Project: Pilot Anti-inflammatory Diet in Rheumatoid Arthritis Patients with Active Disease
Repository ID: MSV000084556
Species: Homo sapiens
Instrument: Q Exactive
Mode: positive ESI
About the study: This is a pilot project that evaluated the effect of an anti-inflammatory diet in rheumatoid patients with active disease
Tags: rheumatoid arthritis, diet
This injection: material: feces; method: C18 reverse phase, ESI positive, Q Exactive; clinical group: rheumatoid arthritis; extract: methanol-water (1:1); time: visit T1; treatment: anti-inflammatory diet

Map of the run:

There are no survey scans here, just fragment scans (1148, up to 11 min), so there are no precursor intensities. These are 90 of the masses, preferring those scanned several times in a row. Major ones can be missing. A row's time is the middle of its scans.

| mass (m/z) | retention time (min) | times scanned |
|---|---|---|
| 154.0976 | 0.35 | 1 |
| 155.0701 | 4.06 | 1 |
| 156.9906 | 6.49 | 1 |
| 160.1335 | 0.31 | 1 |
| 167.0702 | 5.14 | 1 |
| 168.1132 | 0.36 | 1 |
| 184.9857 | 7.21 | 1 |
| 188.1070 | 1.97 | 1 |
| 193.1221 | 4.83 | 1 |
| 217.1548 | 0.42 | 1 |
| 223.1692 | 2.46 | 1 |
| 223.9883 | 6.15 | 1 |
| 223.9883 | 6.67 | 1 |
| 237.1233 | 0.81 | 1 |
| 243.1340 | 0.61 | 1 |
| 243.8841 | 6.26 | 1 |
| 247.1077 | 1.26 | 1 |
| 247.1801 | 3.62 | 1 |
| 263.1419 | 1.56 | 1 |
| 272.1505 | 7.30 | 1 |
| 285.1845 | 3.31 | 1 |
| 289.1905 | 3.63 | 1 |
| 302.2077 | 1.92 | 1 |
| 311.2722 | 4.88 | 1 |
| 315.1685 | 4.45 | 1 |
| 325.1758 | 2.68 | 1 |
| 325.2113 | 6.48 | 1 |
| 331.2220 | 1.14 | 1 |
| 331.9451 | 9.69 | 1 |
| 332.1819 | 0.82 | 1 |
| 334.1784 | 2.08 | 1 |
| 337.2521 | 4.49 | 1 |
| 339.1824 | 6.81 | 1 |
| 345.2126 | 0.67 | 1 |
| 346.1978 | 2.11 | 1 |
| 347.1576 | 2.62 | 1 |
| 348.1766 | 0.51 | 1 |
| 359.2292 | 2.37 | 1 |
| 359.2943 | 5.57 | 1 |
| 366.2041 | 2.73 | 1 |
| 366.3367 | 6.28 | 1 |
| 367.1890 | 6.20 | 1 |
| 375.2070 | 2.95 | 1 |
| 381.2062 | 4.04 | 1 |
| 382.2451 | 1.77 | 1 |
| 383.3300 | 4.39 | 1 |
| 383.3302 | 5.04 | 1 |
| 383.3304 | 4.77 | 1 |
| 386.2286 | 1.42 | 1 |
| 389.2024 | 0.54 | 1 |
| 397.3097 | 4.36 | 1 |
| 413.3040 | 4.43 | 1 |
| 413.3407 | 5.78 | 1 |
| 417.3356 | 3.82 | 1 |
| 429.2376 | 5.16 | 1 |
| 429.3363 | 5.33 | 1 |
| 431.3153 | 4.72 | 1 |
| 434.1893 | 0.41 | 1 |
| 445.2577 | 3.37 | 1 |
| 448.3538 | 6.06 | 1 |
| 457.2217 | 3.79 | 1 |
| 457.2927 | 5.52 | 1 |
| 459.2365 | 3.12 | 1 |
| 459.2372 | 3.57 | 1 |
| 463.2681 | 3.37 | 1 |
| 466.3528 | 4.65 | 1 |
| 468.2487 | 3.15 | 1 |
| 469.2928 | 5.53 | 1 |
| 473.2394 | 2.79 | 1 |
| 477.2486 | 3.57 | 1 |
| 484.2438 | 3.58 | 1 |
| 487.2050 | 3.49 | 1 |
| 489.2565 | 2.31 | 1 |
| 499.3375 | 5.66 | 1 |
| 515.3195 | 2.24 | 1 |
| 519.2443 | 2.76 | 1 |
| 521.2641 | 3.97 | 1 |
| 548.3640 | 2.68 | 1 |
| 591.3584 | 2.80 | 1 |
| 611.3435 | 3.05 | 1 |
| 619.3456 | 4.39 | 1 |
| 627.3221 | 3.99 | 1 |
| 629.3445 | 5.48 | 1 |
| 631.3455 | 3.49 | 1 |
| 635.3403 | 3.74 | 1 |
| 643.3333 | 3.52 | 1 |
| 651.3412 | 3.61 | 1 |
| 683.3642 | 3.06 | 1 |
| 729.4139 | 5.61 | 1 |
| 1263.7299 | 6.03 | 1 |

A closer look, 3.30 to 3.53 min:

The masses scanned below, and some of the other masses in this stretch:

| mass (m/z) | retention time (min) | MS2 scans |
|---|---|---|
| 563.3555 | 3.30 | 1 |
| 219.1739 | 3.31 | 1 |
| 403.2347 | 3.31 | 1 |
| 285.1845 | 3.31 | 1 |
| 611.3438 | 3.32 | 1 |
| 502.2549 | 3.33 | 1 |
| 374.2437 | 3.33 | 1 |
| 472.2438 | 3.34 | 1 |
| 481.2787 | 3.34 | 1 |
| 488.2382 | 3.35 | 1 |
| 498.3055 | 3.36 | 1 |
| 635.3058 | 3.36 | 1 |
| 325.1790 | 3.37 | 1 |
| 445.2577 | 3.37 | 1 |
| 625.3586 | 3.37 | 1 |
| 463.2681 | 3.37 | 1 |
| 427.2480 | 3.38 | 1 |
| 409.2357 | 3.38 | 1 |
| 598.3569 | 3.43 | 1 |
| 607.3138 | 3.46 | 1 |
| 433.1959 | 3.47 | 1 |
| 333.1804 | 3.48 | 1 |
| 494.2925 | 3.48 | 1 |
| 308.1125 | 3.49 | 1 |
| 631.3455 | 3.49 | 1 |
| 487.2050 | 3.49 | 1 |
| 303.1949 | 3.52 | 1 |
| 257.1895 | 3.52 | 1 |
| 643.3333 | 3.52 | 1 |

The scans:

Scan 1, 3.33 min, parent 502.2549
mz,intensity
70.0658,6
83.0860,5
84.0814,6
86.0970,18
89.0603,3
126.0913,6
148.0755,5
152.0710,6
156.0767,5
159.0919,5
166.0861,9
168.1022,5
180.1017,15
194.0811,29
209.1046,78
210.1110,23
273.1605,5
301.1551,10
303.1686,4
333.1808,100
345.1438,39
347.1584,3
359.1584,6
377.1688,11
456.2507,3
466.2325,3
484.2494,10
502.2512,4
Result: Ranked ion formulas (unconfirmed): C26H36N3O7+, score 0.61. If right, neutral C26H35N3O7, [M+H]+. Assuming C26H36N3O7+: fragments: 345.1438 C18H21N2O5+, 333.1808 C18H25N2O4+, 301.1551 C17H21N2O3+, 273.1605 C16H21N2O2+, 194.0811 C10H12NO3+, 180.1017 C10H14NO2+, 168.1022 C9H14NO2+, 166.0861 C9H12NO2+, 159.0919 C10H11N2+, 156.0767 C6H10N3O2+, 152.0710 C8H10NO2+, 148.0755 C9H10NO+, 126.0913 C7H12NO+, 86.0970 C5H12N+, 84.0814 C5H10N+, 83.0860 C6H11+, 70.0658 C4H8N+. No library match.

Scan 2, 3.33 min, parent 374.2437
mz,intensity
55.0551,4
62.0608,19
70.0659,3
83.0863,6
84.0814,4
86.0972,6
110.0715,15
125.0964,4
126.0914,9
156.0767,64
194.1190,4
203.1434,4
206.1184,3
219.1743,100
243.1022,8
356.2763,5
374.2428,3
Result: Likely formula C21H31N3O3 ([M+H]+, ion C21H32N3O3+). Confidence 0.92. Likely class: Carboxylic acids and derivatives.
Ranked candidates for C21H31N3O3 [M+H]+: CC(C)(C)c1cc(CNC(Cc2cnc[nH]2)C(=O)O)cc(C(C)(C)C)c1O (in silico) 0.20; none of these 0.80
Peak formulas, by exact mass: m/z 55.0551 C4H7+; m/z 62.0608 C2H8NO+; m/z 83.0863 C6H11+; m/z 84.0814 C5H10N+; m/z 86.0972 C5H12N+; m/z 110.0715 C5H8N3+; m/z 125.0964 C8H13O+; m/z 126.0914 C7H12NO+; m/z 156.0767 C6H10N3O2+; m/z 203.1434 C14H19O+; m/z 219.1743 C15H23O+; m/z 243.1022 C15H15O3+; m/z 374.2428 C21H32N3O3+ precursor

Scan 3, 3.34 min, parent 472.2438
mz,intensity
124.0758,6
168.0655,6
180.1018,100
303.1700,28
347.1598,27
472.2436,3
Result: Ion formula probably C25H34N3O6+. A better scan would help confirm this. Confidence 0.83.
Peak formulas, by exact mass: m/z 124.0758 C7H10NO+; m/z 168.0655 C8H10NO3+; m/z 180.1018 C10H14NO2+; m/z 303.1700 C17H23N2O3+; m/z 347.1598 C18H23N2O5+; m/z 472.2436 C25H34N3O6+ precursor

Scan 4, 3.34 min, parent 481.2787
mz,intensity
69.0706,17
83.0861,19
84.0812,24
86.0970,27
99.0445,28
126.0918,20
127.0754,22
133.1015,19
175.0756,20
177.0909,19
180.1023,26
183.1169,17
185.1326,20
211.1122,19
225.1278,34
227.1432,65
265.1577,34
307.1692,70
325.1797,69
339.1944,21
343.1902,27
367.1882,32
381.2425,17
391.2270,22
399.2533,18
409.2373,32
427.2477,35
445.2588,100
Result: Precursor loses 2 H2O to 445.2588, 3 H2O to 427.2477. Small ions: 133.1015 C10H13+, 127.0754 C7H11O2+, 126.0918 C7H12NO+, 99.0445 C5H7O2+, 86.0970 C5H12N+, 84.0812 C5H10N+, 83.0861 C6H11+, 69.0706 C5H9+. No confident formula. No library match.

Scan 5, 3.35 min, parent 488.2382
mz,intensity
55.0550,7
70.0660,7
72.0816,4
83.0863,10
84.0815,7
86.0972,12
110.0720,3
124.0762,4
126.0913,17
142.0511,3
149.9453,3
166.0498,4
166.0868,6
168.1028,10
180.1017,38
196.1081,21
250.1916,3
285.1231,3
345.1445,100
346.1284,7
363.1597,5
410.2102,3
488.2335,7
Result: Ion formula probably C25H34N3O7+. Confidence 0.63.
Peak formulas, by exact mass: m/z 55.0550 C4H7+; m/z 70.0660 C4H8N+; m/z 83.0863 C6H11+; m/z 84.0815 C5H10N+; m/z 86.0972 C5H12N+; m/z 126.0913 C7H12NO+; m/z 166.0868 C9H12NO2+; m/z 168.1028 C9H14NO2+; m/z 180.1017 C10H14NO2+; m/z 196.1081 C9H14N3O2+; m/z 345.1445 C18H21N2O5+; m/z 346.1284 C18H20NO6+; m/z 363.1597 C23H23O4+

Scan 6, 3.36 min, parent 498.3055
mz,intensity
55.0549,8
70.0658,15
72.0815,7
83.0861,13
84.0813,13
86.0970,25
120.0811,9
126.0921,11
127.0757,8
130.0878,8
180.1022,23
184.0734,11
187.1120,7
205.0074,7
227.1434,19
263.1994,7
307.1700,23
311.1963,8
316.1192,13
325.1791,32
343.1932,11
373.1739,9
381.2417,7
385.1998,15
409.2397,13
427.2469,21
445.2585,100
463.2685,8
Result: Ion formula probably C26H44NO8+. Confidence 0.79.
Peak formulas, by exact mass: m/z 55.0549 C4H7+; m/z 83.0861 C6H11+; m/z 127.0757 C7H11O2+; m/z 180.1022 C10H14NO2+; m/z 187.1120 C13H15O+; m/z 227.1434 C16H19O+; m/z 381.2417 C25H33O3+; m/z 409.2397 C26H33O4+; m/z 427.2469 C26H35O5+; m/z 445.2585 C26H37O6+ (loss of 2 H2O + NH3); m/z 463.2685 C26H39O7+ (loss of H2O + NH3)

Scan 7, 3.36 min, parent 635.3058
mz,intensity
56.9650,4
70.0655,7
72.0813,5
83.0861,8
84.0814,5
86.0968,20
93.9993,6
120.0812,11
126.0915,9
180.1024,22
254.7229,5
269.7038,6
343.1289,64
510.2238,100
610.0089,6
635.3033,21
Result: Likely formula C34H42N4O8 ([M+H]+, ion C34H43N4O8+). Confidence 0.92. Likely class: Tetrapyrroles and derivatives.
Peak formulas, by exact mass: m/z 70.0655 C4H8N+; m/z 72.0813 C4H10N+; m/z 83.0861 C6H11+; m/z 84.0814 C5H10N+; m/z 86.0968 C5H12N+; m/z 120.0812 C8H10N+; m/z 126.0915 C7H12NO+; m/z 180.1024 C10H14NO2+; m/z 343.1289 C18H19N2O5+; m/z 510.2238 C27H32N3O7+; m/z 635.3033 C34H43N4O8+ precursor

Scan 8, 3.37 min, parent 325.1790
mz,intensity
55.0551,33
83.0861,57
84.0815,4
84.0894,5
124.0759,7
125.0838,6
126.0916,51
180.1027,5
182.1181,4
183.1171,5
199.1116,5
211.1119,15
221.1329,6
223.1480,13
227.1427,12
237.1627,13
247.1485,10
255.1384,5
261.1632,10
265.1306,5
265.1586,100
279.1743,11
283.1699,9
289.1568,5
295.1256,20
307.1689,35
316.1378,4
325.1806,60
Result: Ion formula probably C21H25O3+. Confidence 0.56.
Peak formulas, by exact mass: m/z 55.0551 C4H7+; m/z 83.0861 C6H11+; m/z 183.1171 C14H15+; m/z 199.1116 C14H15O+; m/z 211.1119 C15H15O+; m/z 221.1329 C17H17+; m/z 223.1480 C17H19+; m/z 227.1427 C16H19O+ (loss of C5H6O2); m/z 247.1485 C19H19+ (loss of C2H6O3); m/z 255.1384 C17H19O2+ (loss of C4H6O); m/z 261.1632 C20H21+ (loss of CH2O2 + H2O); m/z 265.1586 C19H21O+ (loss of C2H4O2); m/z 279.1743 C20H23O+ (loss of CH2O2); m/z 283.1699 C19H23O2+ (loss of C2H2O); m/z 307.1689 C21H23O2+ (loss of H2O); m/z 325.1806 C21H25O3+ precursor

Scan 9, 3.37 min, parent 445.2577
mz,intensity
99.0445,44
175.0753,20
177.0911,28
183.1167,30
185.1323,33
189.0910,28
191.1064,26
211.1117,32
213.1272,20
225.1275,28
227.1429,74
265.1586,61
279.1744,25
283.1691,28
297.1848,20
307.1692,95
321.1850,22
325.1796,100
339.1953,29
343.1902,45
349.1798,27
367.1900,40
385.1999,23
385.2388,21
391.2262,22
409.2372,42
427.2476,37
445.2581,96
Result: Ion formula probably C26H37O6+. Confidence 0.74.
Peak formulas, by exact mass: m/z 99.0445 C5H7O2+; m/z 175.0753 C11H11O2+; m/z 177.0911 C11H13O2+; m/z 183.1167 C14H15+; m/z 185.1323 C14H17+; m/z 189.0910 C12H13O2+; m/z 191.1064 C12H15O2+; m/z 211.1117 C15H15O+; m/z 213.1272 C15H17O+; m/z 225.1275 C16H17O+; m/z 227.1429 C16H19O+; m/z 265.1586 C19H21O+; m/z 279.1744 C20H23O+; m/z 283.1691 C19H23O2+; m/z 297.1848 C20H25O2+; m/z 325.1796 C21H25O3+; m/z 339.1953 C22H27O3+; m/z 343.1902 C21H27O4+; m/z 349.1798 C23H25O3+; m/z 367.1900 C23H27O4+; m/z 385.2388 C24H33O4+ (loss of C2H4O2); m/z 391.2262 C26H31O3+ (loss of 3 H2O); m/z 409.2372 C26H33O4+ (loss of 2 H2O); m/z 427.2476 C26H35O5+ (loss of H2O); m/z 445.2581 C26H37O6+ precursor

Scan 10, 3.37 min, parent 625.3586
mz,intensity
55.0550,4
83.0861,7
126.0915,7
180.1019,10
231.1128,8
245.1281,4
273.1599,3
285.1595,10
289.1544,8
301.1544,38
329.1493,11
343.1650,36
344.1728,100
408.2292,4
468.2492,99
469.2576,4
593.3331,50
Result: Likely formula C34H48N4O7 ([M+H]+, ion C34H49N4O7+). Confidence 0.98. Likely class: Tetrapyrroles and derivatives.
Peak formulas, by exact mass: m/z 55.0550 C4H7+; m/z 83.0861 C6H11+; m/z 126.0915 C7H12NO+; m/z 180.1019 C10H14NO2+; m/z 231.1128 C13H15N2O2+; m/z 285.1595 C17H21N2O2+; m/z 289.1544 C16H21N2O3+; m/z 301.1544 C17H21N2O3+; m/z 329.1493 C18H21N2O4+; m/z 343.1650 C19H23N2O4+; m/z 344.1728 C19H24N2O4+•; m/z 468.2492 C26H34N3O5+; m/z 593.3331 C33H45N4O6+ (loss of CH4O)

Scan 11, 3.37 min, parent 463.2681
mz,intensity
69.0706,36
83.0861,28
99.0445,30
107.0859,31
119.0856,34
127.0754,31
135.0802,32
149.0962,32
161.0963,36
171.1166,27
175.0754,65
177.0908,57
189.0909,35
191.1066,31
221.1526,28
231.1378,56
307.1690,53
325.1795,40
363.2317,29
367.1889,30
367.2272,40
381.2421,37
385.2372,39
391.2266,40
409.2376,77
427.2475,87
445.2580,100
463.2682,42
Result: Composition C26H39O7+; not identified further. Confidence 0.91.
Peak formulas, by exact mass: m/z 69.0706 C5H9+; m/z 83.0861 C6H11+; m/z 99.0445 C5H7O2+; m/z 107.0859 C8H11+; m/z 119.0856 C9H11+; m/z 127.0754 C7H11O2+; m/z 135.0802 C9H11O+; m/z 149.0962 C10H13O+; m/z 161.0963 C11H13O+; m/z 171.1166 C13H15+; m/z 175.0754 C11H11O2+; m/z 177.0908 C11H13O2+; m/z 189.0909 C12H13O2+; m/z 191.1066 C12H15O2+; m/z 231.1378 C15H19O2+; m/z 363.2317 C25H31O2+; m/z 367.2272 C24H31O3+; m/z 381.2421 C25H33O3+; m/z 385.2372 C24H33O4+ (loss of C2H6O3); m/z 391.2266 C26H31O3+; m/z 409.2376 C26H33O4+ (loss of 3 H2O); m/z 427.2475 C26H35O5+ (loss of 2 H2O); m/z 445.2580 C26H37O6+ (loss of H2O); m/z 463.2682 C26H39O7+ precursor

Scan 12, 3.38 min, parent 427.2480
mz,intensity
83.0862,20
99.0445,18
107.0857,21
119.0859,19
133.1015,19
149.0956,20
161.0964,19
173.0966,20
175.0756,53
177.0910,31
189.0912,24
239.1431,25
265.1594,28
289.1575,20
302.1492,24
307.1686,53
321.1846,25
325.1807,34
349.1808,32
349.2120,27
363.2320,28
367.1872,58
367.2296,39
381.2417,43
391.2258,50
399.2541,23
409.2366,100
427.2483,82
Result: Composition C26H35O5+; not identified further. Confidence 1.00.
Ranked candidates for C26H34O5 [M+H]+: CC1(C)OC(=O)C=CC2(C)C1CC(O)C1(C)C2CCC2(C)C(c3ccoc3)CC(=O)C21 0.08; Dihydro-7-desacetyldeoxygedunin, CC1(C)C(=O)CCC2(C)C1CC(O)C1(C)C3=CC(=O)OC(c4ccoc4)C3(C)CCC21 0.04; none of these 0.88
Peak formulas, by exact mass: m/z 83.0862 C6H11+; m/z 99.0445 C5H7O2+; m/z 107.0857 C8H11+; m/z 119.0859 C9H11+; m/z 133.1015 C10H13+; m/z 149.0956 C10H13O+; m/z 161.0964 C11H13O+; m/z 173.0966 C12H13O+; m/z 175.0756 C11H11O2+; m/z 177.0910 C11H13O2+; m/z 189.0912 C12H13O2+; m/z 239.1431 C17H19O+; m/z 265.1594 C19H21O+; m/z 307.1686 C21H23O2+; m/z 321.1846 C22H25O2+; m/z 325.1807 C21H25O3+; m/z 349.1808 C23H25O3+; m/z 363.2320 C25H31O2+ (loss of CH2O2 + H2O); m/z 381.2417 C25H33O3+ (loss of CH2O2); m/z 399.2541 C25H35O4+ (loss of CO); m/z 409.2366 C26H33O4+ (loss of H2O); m/z 427.2483 C26H35O5+ precursor

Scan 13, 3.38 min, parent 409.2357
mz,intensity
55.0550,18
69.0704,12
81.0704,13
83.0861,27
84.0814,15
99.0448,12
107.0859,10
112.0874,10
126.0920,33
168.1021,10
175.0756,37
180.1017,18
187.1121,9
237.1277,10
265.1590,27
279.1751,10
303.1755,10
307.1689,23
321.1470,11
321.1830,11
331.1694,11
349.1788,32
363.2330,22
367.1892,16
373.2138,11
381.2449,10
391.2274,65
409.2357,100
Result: Precursor loses H2O to 391.2274, C3H6 to 367.1892. Small ions: 126.0920 C7H12NO+, 107.0859 C8H11+, 99.0448 C5H7O2+, 84.0814 C5H10N+, 83.0861 C6H11+, 81.0704 C6H9+, 69.0704 C5H9+, 55.0550 C4H7+. No confident formula. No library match.

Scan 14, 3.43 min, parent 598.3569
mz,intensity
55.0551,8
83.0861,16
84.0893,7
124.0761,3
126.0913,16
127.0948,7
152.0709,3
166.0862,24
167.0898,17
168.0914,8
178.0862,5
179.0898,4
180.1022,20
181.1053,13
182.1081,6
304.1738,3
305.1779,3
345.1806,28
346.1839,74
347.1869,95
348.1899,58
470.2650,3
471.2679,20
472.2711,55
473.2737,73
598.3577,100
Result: Small ions: 126.0913 C7H12NO+, 83.0861 C6H11+. No confident formula. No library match.

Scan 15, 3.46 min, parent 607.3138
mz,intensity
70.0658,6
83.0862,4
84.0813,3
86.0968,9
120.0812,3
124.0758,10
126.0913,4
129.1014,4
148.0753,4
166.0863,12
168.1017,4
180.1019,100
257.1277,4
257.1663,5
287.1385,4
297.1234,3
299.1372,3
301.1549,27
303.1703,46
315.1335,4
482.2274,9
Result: Ion formula probably C33H43N4O7+. Confidence 0.72.
Peak formulas, by exact mass: m/z 70.0658 C4H8N+; m/z 86.0968 C5H12N+; m/z 124.0758 C7H10NO+; m/z 148.0753 C9H10NO+; m/z 166.0863 C9H12NO2+; m/z 180.1019 C10H14NO2+; m/z 257.1663 C16H21N2O+; m/z 301.1549 C17H21N2O3+; m/z 303.1703 C17H23N2O3+; m/z 315.1335 C17H19N2O4+; m/z 482.2274 C26H32N3O6+

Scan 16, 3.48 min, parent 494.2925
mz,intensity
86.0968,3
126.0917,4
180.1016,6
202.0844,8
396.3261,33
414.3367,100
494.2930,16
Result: Ion formula probably C27H44NO5S+. Confidence 0.74.
Peak formulas, by exact mass: m/z 126.0917 C7H12NO+; m/z 180.1016 C10H14NO2+; m/z 396.3261 C27H42NO+ (loss of H2O4S); m/z 414.3367 C27H44NO2+ (loss of SO3); m/z 494.2930 C27H44NO5S+ precursor

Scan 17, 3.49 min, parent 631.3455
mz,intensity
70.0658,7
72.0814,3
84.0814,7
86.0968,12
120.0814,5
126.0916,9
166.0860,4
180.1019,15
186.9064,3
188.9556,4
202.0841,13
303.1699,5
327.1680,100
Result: Small ions: 126.0916 C7H12NO+, 86.0968 C5H12N+, 84.0814 C5H10N+, 70.0658 C4H8N+. No confident formula. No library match.

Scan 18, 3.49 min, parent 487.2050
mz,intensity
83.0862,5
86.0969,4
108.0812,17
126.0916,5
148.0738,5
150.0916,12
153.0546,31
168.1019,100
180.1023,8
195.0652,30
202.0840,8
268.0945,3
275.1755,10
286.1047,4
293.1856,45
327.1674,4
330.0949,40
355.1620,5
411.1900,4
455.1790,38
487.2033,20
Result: Precursor loses CH4O to 455.1790. Small ions: 150.0916 C9H12NO+, 108.0812 C7H10N+, 83.0862 C6H11+. Ranked ion formulas (unconfirmed): C23H32N2NaO8+, score 0.14. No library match.

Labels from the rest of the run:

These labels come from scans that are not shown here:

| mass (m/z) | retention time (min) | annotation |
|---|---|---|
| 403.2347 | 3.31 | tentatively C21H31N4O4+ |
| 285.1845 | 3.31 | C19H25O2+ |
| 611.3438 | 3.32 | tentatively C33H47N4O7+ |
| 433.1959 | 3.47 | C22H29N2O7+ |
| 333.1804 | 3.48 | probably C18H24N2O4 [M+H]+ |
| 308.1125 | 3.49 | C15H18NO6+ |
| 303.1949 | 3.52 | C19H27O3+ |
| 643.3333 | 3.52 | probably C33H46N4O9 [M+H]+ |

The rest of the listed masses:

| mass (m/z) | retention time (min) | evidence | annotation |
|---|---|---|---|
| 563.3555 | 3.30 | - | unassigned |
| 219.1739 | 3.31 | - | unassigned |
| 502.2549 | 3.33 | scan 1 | unassigned |
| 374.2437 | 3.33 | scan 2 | probably C21H31N3O3 [M+H]+ |
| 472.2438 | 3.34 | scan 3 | tentatively C25H34N3O6+ |
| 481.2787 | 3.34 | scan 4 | unassigned |
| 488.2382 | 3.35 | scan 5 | tentatively C25H34N3O7+ |
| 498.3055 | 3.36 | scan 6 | tentatively C26H44NO8+ |
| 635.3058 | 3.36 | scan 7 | probably C34H42N4O8 [M+H]+ |
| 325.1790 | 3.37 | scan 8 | tentatively C21H25O3+ |
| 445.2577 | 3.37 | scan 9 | tentatively C26H37O6+ |
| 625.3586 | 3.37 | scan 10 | probably C34H48N4O7 [M+H]+ |
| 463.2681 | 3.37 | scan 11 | C26H39O7+ |
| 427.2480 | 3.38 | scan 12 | C26H35O5+ |
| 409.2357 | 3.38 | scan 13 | unassigned |
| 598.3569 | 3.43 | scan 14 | unassigned |
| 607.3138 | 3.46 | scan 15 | tentatively C33H43N4O7+ |
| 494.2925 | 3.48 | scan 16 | tentatively C27H44NO5S+ |
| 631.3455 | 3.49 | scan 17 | unassigned |
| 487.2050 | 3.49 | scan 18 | unassigned |
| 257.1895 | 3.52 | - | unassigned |